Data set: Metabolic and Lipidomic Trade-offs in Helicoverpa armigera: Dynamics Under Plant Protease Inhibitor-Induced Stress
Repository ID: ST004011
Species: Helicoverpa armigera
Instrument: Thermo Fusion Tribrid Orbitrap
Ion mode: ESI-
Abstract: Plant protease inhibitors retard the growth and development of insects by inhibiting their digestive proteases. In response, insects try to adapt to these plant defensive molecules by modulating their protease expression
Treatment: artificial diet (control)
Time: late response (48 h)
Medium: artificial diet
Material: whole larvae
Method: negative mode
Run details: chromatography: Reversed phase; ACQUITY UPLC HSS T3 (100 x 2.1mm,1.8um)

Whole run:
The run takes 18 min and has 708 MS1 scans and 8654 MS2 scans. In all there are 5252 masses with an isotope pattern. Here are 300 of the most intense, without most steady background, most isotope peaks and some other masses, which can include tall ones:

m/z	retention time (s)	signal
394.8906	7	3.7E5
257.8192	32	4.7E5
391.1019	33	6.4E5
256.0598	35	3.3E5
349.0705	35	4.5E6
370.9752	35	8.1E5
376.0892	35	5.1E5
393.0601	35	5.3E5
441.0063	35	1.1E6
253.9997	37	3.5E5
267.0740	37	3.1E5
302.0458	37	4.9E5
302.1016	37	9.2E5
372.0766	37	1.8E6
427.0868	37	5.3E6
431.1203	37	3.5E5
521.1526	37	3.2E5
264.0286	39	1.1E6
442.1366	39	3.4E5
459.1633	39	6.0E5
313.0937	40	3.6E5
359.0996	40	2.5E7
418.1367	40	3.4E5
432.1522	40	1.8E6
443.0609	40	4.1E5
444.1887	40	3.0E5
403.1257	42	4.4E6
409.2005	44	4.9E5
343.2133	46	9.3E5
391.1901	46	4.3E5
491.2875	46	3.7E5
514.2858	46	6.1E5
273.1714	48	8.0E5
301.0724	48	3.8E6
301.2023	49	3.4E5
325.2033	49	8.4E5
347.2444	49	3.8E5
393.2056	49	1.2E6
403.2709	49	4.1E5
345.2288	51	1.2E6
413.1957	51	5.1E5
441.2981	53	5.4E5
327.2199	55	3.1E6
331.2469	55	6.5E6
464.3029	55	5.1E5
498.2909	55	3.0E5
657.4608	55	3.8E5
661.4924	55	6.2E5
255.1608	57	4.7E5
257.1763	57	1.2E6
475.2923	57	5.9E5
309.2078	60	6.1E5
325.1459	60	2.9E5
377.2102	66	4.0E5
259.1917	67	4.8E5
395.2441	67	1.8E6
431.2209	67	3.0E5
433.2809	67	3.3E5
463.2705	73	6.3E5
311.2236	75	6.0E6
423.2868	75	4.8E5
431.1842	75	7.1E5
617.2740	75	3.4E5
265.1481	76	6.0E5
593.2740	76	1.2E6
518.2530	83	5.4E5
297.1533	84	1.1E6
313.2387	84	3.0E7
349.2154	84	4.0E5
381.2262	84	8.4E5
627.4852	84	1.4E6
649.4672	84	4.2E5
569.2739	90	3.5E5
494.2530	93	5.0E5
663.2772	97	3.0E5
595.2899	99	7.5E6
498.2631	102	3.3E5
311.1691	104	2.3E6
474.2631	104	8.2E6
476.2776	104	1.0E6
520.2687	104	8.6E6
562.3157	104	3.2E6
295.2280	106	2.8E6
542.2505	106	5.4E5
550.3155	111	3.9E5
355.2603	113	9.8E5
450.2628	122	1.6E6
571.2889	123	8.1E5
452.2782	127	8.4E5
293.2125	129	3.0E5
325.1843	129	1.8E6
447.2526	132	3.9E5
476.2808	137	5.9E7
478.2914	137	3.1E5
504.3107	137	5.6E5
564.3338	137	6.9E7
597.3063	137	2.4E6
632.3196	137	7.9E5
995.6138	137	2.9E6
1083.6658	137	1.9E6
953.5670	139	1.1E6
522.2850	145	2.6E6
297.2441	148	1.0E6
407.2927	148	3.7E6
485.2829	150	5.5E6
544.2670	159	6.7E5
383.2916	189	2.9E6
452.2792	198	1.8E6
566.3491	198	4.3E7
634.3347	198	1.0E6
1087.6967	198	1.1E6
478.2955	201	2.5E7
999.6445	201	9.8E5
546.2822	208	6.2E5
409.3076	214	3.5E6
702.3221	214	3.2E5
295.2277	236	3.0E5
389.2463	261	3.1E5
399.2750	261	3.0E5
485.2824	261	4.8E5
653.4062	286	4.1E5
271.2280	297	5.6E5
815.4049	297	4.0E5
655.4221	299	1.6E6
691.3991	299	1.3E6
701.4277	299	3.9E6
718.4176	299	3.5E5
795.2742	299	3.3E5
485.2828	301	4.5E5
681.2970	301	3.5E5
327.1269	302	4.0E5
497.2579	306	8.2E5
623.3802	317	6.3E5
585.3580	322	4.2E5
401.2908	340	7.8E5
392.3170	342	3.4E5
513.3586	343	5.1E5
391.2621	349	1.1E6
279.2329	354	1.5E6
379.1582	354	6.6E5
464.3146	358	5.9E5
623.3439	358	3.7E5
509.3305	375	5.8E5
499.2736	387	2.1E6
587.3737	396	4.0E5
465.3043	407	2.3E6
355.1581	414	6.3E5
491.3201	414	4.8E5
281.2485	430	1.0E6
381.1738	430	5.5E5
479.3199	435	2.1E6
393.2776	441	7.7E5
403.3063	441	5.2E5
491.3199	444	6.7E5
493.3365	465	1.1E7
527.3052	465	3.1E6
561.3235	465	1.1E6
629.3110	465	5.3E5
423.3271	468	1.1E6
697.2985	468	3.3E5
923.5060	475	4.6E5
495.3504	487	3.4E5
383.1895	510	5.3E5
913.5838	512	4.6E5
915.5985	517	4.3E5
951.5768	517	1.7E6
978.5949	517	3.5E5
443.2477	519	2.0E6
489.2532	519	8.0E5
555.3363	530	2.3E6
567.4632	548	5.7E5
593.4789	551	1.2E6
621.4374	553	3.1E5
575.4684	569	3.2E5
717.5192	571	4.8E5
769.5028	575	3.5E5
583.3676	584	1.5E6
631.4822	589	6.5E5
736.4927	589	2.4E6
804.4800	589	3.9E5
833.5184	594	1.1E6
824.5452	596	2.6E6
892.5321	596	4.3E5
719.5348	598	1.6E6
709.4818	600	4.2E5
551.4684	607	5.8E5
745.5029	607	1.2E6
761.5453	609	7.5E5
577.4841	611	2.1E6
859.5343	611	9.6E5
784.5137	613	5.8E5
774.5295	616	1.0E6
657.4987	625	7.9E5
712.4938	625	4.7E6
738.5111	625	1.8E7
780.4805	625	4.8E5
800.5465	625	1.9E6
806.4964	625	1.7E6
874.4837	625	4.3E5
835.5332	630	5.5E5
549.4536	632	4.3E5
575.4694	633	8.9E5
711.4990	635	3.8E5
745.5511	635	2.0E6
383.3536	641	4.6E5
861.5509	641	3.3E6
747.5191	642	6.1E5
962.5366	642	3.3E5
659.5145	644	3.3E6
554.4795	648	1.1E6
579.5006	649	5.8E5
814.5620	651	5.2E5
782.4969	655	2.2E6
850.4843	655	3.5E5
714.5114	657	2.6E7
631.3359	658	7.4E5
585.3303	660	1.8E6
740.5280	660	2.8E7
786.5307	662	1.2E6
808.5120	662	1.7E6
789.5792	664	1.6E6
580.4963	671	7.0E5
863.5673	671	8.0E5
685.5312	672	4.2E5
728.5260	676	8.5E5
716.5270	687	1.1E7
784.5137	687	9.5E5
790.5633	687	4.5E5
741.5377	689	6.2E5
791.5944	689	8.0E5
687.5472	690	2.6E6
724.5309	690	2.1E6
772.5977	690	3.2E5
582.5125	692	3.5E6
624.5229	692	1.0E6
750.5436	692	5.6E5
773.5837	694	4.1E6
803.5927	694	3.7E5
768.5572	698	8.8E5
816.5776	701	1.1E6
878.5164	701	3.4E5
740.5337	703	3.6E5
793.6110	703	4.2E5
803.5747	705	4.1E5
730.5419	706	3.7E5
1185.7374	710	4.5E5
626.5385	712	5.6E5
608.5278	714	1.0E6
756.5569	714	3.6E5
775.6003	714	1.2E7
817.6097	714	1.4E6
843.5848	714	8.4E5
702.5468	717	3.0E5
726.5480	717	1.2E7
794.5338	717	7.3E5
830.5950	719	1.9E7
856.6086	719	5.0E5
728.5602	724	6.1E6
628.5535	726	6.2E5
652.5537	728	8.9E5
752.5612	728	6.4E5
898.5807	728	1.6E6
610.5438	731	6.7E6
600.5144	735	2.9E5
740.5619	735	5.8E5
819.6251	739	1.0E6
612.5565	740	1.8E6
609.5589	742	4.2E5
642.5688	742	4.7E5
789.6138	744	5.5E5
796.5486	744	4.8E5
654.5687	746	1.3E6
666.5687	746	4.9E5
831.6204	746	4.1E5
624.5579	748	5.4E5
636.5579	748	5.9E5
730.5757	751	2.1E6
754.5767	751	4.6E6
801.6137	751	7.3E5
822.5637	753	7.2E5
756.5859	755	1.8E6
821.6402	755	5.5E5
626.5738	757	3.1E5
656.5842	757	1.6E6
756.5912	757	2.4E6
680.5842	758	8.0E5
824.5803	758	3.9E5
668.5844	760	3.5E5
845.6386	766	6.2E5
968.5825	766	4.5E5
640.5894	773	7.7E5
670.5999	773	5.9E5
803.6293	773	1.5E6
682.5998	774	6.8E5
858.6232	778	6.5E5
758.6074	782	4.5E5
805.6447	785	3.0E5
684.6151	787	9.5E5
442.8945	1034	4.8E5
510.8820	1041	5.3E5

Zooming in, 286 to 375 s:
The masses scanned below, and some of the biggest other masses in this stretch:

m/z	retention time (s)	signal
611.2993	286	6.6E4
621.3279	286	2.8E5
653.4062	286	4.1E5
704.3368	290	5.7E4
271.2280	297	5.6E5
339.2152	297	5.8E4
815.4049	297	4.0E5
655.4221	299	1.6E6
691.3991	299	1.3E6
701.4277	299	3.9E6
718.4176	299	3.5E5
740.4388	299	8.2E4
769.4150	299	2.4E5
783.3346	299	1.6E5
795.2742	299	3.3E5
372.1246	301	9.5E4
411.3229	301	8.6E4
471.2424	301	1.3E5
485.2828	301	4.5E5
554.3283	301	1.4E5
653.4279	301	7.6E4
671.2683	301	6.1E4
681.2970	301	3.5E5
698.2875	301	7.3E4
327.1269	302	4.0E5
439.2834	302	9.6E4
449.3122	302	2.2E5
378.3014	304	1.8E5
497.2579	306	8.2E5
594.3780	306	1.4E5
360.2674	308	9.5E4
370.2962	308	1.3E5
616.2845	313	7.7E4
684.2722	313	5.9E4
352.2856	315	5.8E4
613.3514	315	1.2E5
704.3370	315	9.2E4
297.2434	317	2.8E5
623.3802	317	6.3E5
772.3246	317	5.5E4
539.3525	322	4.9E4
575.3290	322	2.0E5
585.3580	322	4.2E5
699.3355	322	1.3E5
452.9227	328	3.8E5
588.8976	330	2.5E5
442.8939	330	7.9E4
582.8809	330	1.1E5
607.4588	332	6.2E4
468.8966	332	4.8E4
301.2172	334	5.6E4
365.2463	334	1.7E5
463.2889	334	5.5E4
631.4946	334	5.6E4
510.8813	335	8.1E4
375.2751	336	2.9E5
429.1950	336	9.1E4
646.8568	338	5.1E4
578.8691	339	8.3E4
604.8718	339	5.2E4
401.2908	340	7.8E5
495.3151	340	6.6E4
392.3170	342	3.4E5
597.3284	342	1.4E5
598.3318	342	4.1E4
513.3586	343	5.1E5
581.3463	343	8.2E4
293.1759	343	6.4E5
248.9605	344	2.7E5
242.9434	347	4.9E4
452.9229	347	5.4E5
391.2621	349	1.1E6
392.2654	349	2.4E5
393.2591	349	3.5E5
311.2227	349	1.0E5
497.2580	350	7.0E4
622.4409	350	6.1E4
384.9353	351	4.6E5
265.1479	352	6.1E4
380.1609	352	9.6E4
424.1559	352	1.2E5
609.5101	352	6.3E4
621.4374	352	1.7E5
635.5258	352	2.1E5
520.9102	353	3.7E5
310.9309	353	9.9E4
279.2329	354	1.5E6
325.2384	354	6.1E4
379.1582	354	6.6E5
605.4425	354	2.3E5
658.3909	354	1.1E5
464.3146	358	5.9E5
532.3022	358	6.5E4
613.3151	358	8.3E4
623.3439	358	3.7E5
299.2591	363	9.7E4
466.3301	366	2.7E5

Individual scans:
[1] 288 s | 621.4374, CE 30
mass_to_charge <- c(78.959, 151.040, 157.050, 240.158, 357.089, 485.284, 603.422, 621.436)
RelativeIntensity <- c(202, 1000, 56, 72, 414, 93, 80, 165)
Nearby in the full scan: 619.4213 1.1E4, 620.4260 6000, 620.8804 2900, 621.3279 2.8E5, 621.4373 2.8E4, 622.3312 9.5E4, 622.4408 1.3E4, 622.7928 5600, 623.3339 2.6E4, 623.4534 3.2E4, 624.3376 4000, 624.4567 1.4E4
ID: Tentative composition C36H61O8-. This scan alone may not settle the call. Estimated probability 0.83. The spectrum may be mixed.
Fragment ions: m/z 151.040 C8H7O3-; m/z 157.050 C7H9O4-; m/z 621.436 precursor
Ranked candidates for C35H60O6 [M+HCOO]-: Daucosterol, CCC(CCC(C)C1CCC2C3CC=C4CC(OC5OC(CO)C(O)C(O)C5O)CCC4(C)C3CCC12C)C(C)C: 27%; something else: 73%

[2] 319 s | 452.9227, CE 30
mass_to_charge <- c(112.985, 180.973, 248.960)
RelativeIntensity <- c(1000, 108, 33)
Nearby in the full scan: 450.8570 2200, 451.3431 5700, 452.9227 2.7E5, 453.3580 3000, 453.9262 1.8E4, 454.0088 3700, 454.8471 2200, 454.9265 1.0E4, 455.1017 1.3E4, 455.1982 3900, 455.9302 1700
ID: Likely inorganic or metal-containing ion. Estimated probability 0.80.

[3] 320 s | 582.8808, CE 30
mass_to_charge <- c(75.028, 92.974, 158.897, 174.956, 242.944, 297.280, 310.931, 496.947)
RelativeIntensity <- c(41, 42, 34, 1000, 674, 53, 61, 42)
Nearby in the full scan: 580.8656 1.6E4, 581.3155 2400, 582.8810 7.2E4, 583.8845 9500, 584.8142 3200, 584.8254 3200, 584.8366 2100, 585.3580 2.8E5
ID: Likely inorganic or metal-containing ion. Estimated probability 0.80.

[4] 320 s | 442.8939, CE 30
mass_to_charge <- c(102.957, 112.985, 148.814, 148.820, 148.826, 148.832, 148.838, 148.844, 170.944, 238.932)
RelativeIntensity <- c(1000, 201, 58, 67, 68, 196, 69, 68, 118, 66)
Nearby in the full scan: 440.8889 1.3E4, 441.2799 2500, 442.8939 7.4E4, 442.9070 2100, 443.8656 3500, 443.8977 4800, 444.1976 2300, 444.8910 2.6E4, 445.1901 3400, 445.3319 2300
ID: Likely inorganic or metal-containing ion. Estimated probability 0.80.

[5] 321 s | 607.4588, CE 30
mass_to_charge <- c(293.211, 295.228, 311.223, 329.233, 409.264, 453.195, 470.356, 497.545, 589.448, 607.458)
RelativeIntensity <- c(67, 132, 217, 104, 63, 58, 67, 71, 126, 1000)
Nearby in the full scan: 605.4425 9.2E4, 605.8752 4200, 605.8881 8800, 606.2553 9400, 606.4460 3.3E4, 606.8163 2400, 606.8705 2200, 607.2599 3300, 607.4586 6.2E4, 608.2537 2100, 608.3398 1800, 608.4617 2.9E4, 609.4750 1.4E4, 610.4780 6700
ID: Tentative composition C36H63O7-. Estimated probability 0.74.
Fragment ions: m/z 293.211 C18H29O3-; m/z 295.228 C18H31O3-; m/z 311.223 C18H31O4-; m/z 329.233 C18H33O5-; m/z 589.448 C36H61O6- loss of H2O; m/z 607.458 precursor
Ranked candidates for C36H64O7 [M-H]-: CCCCCCCCCCC(O)C1CCC(C2CCC(C(O)CCCC(O)CCCCCCCC3=CC(C)OC3=O)O2)O1: 16%; CCCCCCCCCCCCC1OCOC(CCCCC(O)CCCCCC(O)CC2=CC(C)OC2=O)C2CCC1O2: 8%; CCCCCCCCCCCCCCC(O)C1CCC(C2CCC(CCCCCC(O)CC3=CC(C)OC3=O)O2)OCO1: 5%; goniothalamicin formal, CCCCCCCCCCCCCCC(O)C1CCC(C2CCC(CCCCCC(O)CC3=CC(C)OC3=O)OCO2)O1: 5%; Bullatacin, CCCCCCCCCCC(O)C1CCC(C2CCC(C(O)CCCCCCCCCC(O)CC3=CC(C)OC3=O)O2)O1: 5%; something else: 61%

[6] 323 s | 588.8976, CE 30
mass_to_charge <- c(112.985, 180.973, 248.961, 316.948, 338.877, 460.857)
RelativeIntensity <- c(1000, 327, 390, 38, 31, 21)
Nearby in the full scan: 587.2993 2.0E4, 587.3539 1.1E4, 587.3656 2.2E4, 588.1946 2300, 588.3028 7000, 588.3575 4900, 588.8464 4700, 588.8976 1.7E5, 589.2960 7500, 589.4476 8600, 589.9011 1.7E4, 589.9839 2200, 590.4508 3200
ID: Likely inorganic or metal-containing ion. Estimated probability 0.80.

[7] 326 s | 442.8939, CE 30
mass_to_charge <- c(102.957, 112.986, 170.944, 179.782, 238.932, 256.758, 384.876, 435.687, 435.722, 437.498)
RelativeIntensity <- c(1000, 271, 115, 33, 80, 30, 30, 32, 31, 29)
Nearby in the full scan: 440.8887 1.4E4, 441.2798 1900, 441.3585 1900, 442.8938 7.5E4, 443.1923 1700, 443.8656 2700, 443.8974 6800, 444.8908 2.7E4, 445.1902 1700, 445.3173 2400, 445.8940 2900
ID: Likely inorganic or metal-containing ion. Estimated probability 0.80.

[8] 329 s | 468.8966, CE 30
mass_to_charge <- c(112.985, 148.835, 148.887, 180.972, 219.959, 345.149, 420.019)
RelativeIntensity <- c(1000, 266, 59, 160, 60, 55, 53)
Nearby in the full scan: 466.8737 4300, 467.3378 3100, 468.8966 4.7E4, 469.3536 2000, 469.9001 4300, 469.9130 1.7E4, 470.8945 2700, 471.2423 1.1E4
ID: Likely inorganic or metal-containing ion. Estimated probability 0.80.

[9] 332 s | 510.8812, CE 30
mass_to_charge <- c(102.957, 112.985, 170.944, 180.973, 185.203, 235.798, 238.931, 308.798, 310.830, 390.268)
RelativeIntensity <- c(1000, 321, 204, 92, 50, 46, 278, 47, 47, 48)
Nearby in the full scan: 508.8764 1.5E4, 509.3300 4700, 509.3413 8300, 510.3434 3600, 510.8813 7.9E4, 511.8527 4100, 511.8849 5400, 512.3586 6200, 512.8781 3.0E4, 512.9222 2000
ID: Likely inorganic or metal-containing ion. Estimated probability 0.80.

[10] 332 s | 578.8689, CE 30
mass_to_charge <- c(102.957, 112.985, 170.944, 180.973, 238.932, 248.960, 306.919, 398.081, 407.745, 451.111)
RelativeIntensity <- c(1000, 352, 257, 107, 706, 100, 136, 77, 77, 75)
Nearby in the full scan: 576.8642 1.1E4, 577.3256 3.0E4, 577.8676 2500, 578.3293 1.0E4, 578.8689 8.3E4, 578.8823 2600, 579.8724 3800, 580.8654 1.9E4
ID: Likely inorganic or metal-containing ion. Estimated probability 0.80.

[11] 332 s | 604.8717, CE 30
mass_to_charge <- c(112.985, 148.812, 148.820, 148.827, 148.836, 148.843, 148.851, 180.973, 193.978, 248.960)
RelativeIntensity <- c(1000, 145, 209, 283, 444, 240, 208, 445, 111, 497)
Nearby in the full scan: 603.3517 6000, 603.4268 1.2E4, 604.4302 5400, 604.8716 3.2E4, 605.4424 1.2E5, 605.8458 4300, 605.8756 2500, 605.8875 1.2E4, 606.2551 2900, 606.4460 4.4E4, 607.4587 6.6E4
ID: Likely inorganic or metal-containing ion. Estimated probability 0.80. The spectrum may be mixed.

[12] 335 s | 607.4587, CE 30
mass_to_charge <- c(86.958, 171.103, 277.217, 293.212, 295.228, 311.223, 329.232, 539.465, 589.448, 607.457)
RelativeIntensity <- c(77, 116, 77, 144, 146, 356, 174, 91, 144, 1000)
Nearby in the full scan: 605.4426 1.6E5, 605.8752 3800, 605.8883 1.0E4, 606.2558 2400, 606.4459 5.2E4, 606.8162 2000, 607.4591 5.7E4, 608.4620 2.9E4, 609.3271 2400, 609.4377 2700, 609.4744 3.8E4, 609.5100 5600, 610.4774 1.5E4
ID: Tentative composition C36H63O7-. Estimated probability 0.79.
Fragment ions: m/z 171.103 C9H15O3-; m/z 277.217 C18H29O2-; m/z 293.212 C18H29O3-; m/z 295.228 C18H31O3-; m/z 311.223 C18H31O4-; m/z 329.232 C18H33O5-; m/z 589.448 C36H61O6- loss of H2O; m/z 607.457 precursor

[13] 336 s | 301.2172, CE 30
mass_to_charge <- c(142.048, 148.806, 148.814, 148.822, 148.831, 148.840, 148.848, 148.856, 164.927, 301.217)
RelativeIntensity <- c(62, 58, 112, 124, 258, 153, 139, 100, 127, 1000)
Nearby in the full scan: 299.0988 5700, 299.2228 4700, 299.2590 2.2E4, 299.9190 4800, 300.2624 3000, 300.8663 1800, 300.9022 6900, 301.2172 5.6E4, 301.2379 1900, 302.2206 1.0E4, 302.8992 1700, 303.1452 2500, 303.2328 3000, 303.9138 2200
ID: Tentative composition C20H29O2-. Possibly formed in the source. Some main peaks are unassigned, so the spectrum may be mixed.

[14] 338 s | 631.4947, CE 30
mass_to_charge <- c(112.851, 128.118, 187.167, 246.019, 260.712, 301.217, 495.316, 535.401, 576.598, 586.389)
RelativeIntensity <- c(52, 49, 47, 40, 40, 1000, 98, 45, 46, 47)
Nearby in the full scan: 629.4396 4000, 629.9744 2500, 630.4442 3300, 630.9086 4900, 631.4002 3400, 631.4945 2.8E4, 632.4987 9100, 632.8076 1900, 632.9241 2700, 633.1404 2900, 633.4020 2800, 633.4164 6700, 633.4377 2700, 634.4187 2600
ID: Likely formula C39H68O6 ([M-H]-, ion C39H67O6-). Estimated probability 0.74.
Fragment ions: m/z 301.217 C20H29O2-; m/z 535.401 C32H55O6- loss of C7H12

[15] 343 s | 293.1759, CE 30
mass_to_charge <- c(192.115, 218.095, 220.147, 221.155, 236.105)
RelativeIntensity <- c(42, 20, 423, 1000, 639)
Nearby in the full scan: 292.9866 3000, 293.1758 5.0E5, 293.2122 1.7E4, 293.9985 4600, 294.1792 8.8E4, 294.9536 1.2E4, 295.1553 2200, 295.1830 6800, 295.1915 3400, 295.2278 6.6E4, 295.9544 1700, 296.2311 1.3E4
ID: Precursor ion composition C17H25O4-; no structure assigned.
Fragment ions: m/z 220.147 C14H20O2-•; m/z 221.155 C14H21O2- loss of C3H4O2; m/z 236.105 C13H16O4-•

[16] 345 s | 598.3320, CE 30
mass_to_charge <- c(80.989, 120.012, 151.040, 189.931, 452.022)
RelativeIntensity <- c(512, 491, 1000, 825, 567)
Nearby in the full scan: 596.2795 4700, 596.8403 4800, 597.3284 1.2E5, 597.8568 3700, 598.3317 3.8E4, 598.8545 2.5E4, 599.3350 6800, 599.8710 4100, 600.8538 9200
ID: Tentative composition C31H49O11-. What was isolated is the M+1 isotope of that ion.

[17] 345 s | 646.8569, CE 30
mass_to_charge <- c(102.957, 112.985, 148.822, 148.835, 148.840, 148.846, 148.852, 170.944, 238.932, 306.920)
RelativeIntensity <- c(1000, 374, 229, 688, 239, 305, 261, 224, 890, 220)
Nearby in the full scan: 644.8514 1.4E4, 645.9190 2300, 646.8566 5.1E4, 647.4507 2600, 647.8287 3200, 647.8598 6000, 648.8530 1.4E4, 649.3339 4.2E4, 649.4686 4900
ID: Likely inorganic or metal-containing ion. Estimated probability 0.80.

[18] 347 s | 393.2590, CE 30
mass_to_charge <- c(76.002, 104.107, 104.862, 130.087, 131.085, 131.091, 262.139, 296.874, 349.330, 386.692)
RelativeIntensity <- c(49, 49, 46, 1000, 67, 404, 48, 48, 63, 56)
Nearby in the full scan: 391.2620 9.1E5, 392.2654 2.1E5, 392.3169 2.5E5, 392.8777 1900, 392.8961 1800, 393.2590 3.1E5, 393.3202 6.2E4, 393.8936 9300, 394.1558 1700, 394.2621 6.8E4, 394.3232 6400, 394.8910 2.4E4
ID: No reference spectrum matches. Candidate ion formulas, none certain: C22H37N2O2S- 0.71. Top candidate: [M-H]- of C22H38N2O2S. Under C22H37N2O2S-: fragment formulas: 130.087 C6H12NO2-, 104.107 C5H14NO-.

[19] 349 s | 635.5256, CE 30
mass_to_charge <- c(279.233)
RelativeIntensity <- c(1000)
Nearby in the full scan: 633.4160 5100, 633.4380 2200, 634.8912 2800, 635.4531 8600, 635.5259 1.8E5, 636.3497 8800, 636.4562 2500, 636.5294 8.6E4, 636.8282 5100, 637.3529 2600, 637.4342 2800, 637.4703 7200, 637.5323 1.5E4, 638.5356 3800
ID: Tentative composition C39H71O6-. This scan alone may not settle the call. Estimated probability 0.82.
Fragment ions: m/z 279.233 C18H31O2-

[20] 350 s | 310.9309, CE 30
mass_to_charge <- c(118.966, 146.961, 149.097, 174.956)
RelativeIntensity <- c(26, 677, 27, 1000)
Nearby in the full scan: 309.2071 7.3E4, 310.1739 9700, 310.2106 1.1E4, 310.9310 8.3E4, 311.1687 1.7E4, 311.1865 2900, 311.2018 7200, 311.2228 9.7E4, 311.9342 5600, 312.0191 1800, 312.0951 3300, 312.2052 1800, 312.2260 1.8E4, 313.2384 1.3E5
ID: Likely inorganic or metal-containing ion. Estimated probability 0.80. The spectrum may be mixed.

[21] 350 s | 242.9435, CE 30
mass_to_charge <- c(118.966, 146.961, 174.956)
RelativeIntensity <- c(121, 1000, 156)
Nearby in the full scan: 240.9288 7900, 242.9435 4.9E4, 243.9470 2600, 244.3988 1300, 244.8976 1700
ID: Likely inorganic or metal-containing ion. This scan alone may not settle the call. Estimated probability 0.78.

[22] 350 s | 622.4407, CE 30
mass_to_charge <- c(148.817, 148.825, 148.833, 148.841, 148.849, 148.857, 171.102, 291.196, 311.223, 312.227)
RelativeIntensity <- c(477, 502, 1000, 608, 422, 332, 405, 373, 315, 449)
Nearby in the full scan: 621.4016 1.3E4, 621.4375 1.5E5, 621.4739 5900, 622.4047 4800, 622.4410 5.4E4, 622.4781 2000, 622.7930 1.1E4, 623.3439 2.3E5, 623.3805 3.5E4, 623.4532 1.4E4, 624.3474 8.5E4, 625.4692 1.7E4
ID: Tentative composition C36H61O8-. What was isolated is the M+1 isotope of that ion.

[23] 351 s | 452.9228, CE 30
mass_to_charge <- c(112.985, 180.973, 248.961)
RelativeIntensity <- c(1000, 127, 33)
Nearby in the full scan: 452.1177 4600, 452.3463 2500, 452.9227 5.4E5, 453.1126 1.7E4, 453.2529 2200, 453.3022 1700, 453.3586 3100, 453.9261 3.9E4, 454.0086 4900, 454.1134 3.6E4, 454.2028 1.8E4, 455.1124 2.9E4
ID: Likely salt cluster ion: C7H7O14Na6-. Estimated probability 0.96.

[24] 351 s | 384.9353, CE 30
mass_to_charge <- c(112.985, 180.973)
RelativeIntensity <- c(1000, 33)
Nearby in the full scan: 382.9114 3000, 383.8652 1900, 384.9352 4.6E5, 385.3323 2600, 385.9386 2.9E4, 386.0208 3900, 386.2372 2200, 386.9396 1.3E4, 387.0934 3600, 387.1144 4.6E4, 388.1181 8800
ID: Likely salt cluster ion: C6O6F9Na2-. Estimated probability 0.94.

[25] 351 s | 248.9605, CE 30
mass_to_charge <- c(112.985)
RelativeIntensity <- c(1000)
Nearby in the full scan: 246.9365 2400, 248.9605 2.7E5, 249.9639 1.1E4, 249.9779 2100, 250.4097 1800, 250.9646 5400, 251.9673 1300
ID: Likely inorganic or metal-containing ion. Estimated probability 0.65.

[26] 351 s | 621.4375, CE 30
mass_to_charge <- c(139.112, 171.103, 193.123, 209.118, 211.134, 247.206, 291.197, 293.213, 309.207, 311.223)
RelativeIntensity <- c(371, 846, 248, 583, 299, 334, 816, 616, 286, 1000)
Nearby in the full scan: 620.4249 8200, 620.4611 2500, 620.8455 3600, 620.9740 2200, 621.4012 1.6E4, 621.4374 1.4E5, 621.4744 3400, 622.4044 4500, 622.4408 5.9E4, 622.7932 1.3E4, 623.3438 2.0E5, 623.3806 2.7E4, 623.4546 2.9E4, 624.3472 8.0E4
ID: Tentative composition C36H61O8-. This scan alone may not settle the call. Estimated probability 0.75.
Fragment ions: m/z 139.112 C9H15O-; m/z 171.103 C9H15O3-; m/z 193.123 C12H17O2-; m/z 209.118 C12H17O3-; m/z 211.134 C12H19O3-; m/z 247.206 C17H27O-; m/z 291.197 C18H27O3-; m/z 293.213 C18H29O3-; m/z 309.207 C18H29O4-; m/z 311.223 C18H31O4-

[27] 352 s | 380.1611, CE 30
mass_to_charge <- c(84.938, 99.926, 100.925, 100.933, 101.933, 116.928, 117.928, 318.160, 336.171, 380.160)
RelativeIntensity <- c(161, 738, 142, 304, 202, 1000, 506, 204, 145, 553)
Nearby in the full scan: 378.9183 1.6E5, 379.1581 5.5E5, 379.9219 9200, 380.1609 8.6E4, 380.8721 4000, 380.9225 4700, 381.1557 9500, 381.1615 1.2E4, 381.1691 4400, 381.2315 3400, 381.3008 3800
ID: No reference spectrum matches. No formula scored well. Losses from the precursor: CO2 to 336.171.

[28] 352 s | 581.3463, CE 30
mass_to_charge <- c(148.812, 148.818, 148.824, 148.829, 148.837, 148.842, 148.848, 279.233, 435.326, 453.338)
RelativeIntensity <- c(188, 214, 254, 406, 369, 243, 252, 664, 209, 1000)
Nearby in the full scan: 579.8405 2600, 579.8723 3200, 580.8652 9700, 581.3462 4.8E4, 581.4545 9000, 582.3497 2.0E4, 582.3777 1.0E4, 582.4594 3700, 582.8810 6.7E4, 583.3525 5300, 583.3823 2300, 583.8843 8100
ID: Tentative composition C33H50NaO7-. Another ion of the same compound would help confirm this. Some main peaks are unassigned, so the spectrum may be mixed.

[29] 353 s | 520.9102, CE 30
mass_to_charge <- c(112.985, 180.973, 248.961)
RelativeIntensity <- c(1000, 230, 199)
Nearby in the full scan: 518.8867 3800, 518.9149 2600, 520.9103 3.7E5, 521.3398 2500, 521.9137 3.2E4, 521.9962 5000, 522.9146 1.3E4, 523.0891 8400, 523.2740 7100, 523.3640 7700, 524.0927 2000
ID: Likely inorganic or metal-containing ion. Estimated probability 0.80.

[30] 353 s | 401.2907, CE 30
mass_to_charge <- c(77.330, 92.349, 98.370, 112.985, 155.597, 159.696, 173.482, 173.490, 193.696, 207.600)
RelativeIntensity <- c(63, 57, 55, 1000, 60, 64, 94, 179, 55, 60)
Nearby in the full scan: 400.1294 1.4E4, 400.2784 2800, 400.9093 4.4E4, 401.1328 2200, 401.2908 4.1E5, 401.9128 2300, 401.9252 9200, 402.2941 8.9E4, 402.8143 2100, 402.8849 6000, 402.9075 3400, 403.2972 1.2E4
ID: Tentative composition C22H41O6-. Some main peaks are unassigned, so the spectrum may be mixed.

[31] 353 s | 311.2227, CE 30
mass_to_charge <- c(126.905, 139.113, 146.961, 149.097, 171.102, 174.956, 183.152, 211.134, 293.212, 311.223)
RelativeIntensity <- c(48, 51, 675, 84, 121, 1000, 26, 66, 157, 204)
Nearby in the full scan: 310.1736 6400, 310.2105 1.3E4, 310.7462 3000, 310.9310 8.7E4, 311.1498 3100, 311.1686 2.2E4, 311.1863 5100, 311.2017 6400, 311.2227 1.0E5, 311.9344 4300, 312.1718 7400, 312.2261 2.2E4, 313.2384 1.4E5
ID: Tentative composition C18H31O4-. Some main peaks are unassigned, so the spectrum may be mixed. The spectrum may be mixed.

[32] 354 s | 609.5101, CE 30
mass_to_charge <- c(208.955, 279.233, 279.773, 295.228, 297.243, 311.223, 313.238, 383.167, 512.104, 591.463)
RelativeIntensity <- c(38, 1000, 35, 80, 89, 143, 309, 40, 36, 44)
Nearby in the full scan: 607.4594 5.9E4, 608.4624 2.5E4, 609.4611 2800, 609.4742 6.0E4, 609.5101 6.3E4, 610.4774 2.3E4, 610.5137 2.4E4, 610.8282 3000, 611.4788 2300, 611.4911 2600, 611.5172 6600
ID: Tentative composition C37H69O6-. Estimated probability 0.78.
Fragment ions: m/z 279.233 C18H31O2-; m/z 295.228 C18H31O3-; m/z 297.243 C18H33O3-; m/z 311.223 C18H31O4-; m/z 313.238 C18H33O4-

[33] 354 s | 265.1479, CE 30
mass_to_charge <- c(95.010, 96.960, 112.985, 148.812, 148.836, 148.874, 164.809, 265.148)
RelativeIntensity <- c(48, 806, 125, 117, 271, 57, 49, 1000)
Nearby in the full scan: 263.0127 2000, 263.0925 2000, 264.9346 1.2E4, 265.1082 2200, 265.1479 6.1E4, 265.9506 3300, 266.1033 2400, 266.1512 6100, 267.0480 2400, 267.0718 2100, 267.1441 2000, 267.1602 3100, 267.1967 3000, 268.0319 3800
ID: Tentatively Dodecyl sulfate, CCCCCCCCCCCCOS(=O)(=O)O or a related isomer (C12H26O4S, [M-H]-).

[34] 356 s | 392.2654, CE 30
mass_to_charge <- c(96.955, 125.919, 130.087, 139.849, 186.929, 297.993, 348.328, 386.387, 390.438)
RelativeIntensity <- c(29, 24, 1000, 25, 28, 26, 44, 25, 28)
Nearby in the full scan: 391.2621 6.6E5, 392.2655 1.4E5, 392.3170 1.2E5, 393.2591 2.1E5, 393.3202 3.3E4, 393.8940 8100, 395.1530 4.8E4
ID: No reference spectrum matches. Candidate ion formulas, none certain: C19H38NO7- 0.45.

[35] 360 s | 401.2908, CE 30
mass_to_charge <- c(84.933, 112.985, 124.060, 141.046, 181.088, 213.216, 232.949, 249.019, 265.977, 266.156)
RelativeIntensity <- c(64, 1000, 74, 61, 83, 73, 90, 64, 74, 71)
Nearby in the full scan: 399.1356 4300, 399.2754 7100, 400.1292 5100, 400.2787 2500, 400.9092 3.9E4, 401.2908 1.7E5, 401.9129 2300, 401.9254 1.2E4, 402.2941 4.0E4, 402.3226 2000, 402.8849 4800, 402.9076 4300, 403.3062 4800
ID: Tentative composition C22H41O6-. Some main peaks are unassigned, so the spectrum may be mixed.

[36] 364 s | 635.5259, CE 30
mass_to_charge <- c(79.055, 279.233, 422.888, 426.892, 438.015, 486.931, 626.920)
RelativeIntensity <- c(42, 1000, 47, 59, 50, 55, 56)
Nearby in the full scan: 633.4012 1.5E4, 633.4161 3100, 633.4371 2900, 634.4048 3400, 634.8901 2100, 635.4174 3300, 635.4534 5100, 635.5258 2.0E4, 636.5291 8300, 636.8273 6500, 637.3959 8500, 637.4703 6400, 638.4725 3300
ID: Composition C39H71O6-; not identified further. Estimated probability 0.94.
Fragment ions: m/z 79.055 C6H7-; m/z 279.233 C18H31O2-

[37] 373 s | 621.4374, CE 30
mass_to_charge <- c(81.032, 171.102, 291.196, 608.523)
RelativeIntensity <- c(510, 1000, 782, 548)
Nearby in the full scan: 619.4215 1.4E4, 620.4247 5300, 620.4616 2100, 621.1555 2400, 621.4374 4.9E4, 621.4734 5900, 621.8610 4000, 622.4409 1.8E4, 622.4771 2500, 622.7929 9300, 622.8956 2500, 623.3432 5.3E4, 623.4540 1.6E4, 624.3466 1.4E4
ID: Composition C36H61O8-; not identified further. Estimated probability 0.92.
Fragment ions: m/z 171.102 C9H15O3-; m/z 291.196 C18H27O3-

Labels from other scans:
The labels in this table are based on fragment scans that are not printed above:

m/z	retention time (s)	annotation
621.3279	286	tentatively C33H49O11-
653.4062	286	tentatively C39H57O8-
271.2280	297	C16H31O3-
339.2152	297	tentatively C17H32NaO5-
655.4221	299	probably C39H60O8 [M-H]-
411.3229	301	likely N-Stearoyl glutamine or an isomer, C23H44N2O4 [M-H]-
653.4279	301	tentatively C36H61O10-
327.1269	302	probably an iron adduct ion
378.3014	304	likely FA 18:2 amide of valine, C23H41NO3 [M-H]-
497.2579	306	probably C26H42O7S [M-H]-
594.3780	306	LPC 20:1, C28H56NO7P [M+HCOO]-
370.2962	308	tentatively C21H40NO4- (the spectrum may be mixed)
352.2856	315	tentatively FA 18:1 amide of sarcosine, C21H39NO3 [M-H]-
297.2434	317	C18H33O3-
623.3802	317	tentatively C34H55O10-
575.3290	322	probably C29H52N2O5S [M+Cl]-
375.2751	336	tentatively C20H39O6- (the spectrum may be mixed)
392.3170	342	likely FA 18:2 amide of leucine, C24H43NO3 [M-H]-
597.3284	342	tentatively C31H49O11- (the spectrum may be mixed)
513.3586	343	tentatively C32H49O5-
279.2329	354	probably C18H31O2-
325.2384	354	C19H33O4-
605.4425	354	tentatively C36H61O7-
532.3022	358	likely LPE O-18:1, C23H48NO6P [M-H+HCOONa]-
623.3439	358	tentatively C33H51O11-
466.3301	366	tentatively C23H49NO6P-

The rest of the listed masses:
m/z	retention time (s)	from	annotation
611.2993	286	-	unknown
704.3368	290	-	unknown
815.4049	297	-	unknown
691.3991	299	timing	probably [M+Cl]- of the molecule that gives 655.4221 (C39H60O8)
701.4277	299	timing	probably [M+HCOO]- of the molecule that gives 655.4221 (C39H60O8)
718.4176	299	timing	probably [M+NO3]- of the molecule that gives 655.4221 (C39H60O8)
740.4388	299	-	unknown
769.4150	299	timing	probably [M+CF3COO]- of the molecule that gives 655.4221 (C39H60O8)
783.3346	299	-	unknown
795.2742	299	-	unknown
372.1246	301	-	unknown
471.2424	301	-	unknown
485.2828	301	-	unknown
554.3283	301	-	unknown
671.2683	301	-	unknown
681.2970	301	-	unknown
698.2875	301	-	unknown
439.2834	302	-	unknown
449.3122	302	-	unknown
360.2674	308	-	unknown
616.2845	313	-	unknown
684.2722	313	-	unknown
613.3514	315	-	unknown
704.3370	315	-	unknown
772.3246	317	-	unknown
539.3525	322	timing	probably [M-H]- of the molecule that gives 575.3290 (C29H52N2O5S)
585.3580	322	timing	probably [M+HCOO]- of the molecule that gives 575.3290 (C29H52N2O5S)
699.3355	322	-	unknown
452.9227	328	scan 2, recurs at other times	probably an inorganic or metal-containing ion (perhaps background, or a peak's tail)
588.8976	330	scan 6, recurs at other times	probably an inorganic or metal-containing ion (perhaps background, or a peak's tail)
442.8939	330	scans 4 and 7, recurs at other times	probably an inorganic or metal-containing ion (perhaps background, or a peak's tail)
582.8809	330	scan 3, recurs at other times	probably an inorganic or metal-containing ion (perhaps background, or a peak's tail)
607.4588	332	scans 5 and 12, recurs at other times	tentatively C36H63O7- (perhaps background, or a peak's tail)
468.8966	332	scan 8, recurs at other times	probably an inorganic or metal-containing ion (perhaps background, or a peak's tail)
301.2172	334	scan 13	tentatively C20H29O2- (the spectrum may be mixed)
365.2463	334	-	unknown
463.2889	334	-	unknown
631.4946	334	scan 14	probably C39H68O6 [M-H]-
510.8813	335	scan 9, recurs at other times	probably an inorganic or metal-containing ion (perhaps background, or a peak's tail)
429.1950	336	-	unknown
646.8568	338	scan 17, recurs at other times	probably an inorganic or metal-containing ion (perhaps background, or a peak's tail)
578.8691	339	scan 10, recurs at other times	probably an inorganic or metal-containing ion (perhaps background, or a peak's tail)
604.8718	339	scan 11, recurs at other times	probably an inorganic or metal-containing ion (perhaps background, or a peak's tail)
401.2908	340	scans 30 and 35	tentatively C22H41O6- (the spectrum may be mixed)
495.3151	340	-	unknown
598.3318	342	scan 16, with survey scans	probably an isotope peak of 597.3284
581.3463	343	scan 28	tentatively C33H50NaO7- (the spectrum may be mixed)
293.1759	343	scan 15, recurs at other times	C17H25O4- (perhaps background, or a peak's tail)
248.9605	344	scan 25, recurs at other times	probably an inorganic or metal-containing ion (perhaps background, or a peak's tail)
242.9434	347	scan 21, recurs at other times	probably an inorganic or metal-containing ion (perhaps background, or a peak's tail)
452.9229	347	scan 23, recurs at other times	probably a salt cluster ion (perhaps background, or a peak's tail)
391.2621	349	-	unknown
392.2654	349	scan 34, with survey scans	probably an isotope peak of 391.2621
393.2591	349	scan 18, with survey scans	probably an isotope peak of 391.2621
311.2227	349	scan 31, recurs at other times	tentatively C18H31O4- (the spectrum may be mixed) (perhaps background, or a peak's tail)
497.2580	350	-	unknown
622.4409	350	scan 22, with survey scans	probably an isotope peak of 621.4374
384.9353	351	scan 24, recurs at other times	probably a salt cluster ion (perhaps background, or a peak's tail)
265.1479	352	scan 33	tentatively Dodecyl sulfate or an isomer, C12H26O4S [M-H]-, usually a lab contaminant
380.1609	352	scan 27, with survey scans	probably an isotope peak of 379.1582
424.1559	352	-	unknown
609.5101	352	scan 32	tentatively C37H69O6-
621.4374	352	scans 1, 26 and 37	tentatively C36H61O8- (the spectrum may be mixed)
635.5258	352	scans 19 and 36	tentatively C39H71O6-
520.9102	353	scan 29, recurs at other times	probably an inorganic or metal-containing ion (perhaps background, or a peak's tail)
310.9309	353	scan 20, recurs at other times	probably an inorganic or metal-containing ion (perhaps background, or a peak's tail)
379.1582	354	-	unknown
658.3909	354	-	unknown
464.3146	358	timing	probably [M-H]- of the molecule that gives 532.3022 (likely LPE O-18:1)
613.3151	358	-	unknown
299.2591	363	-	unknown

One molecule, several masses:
- At 299 s, 5 masses probably come from one molecule, C39H60O8: 655.4221 [M-H]-, 701.4277 [M+HCOO]-, 691.3991 [M+Cl]-, 718.4176 [M+NO3]- and 769.4150 [M+CF3COO]-.
- At 322 s, 3 masses probably come from one molecule, C29H52N2O5S: 575.3290 [M+Cl]-, 539.3525 [M-H]- and 585.3580 [M+HCOO]-.
- At 358 s, 2 masses probably come from one molecule, likely LPE O-18:1 (C23H48NO6P): 532.3022 [M-H+HCOONa]- and 464.3146 [M-H]-.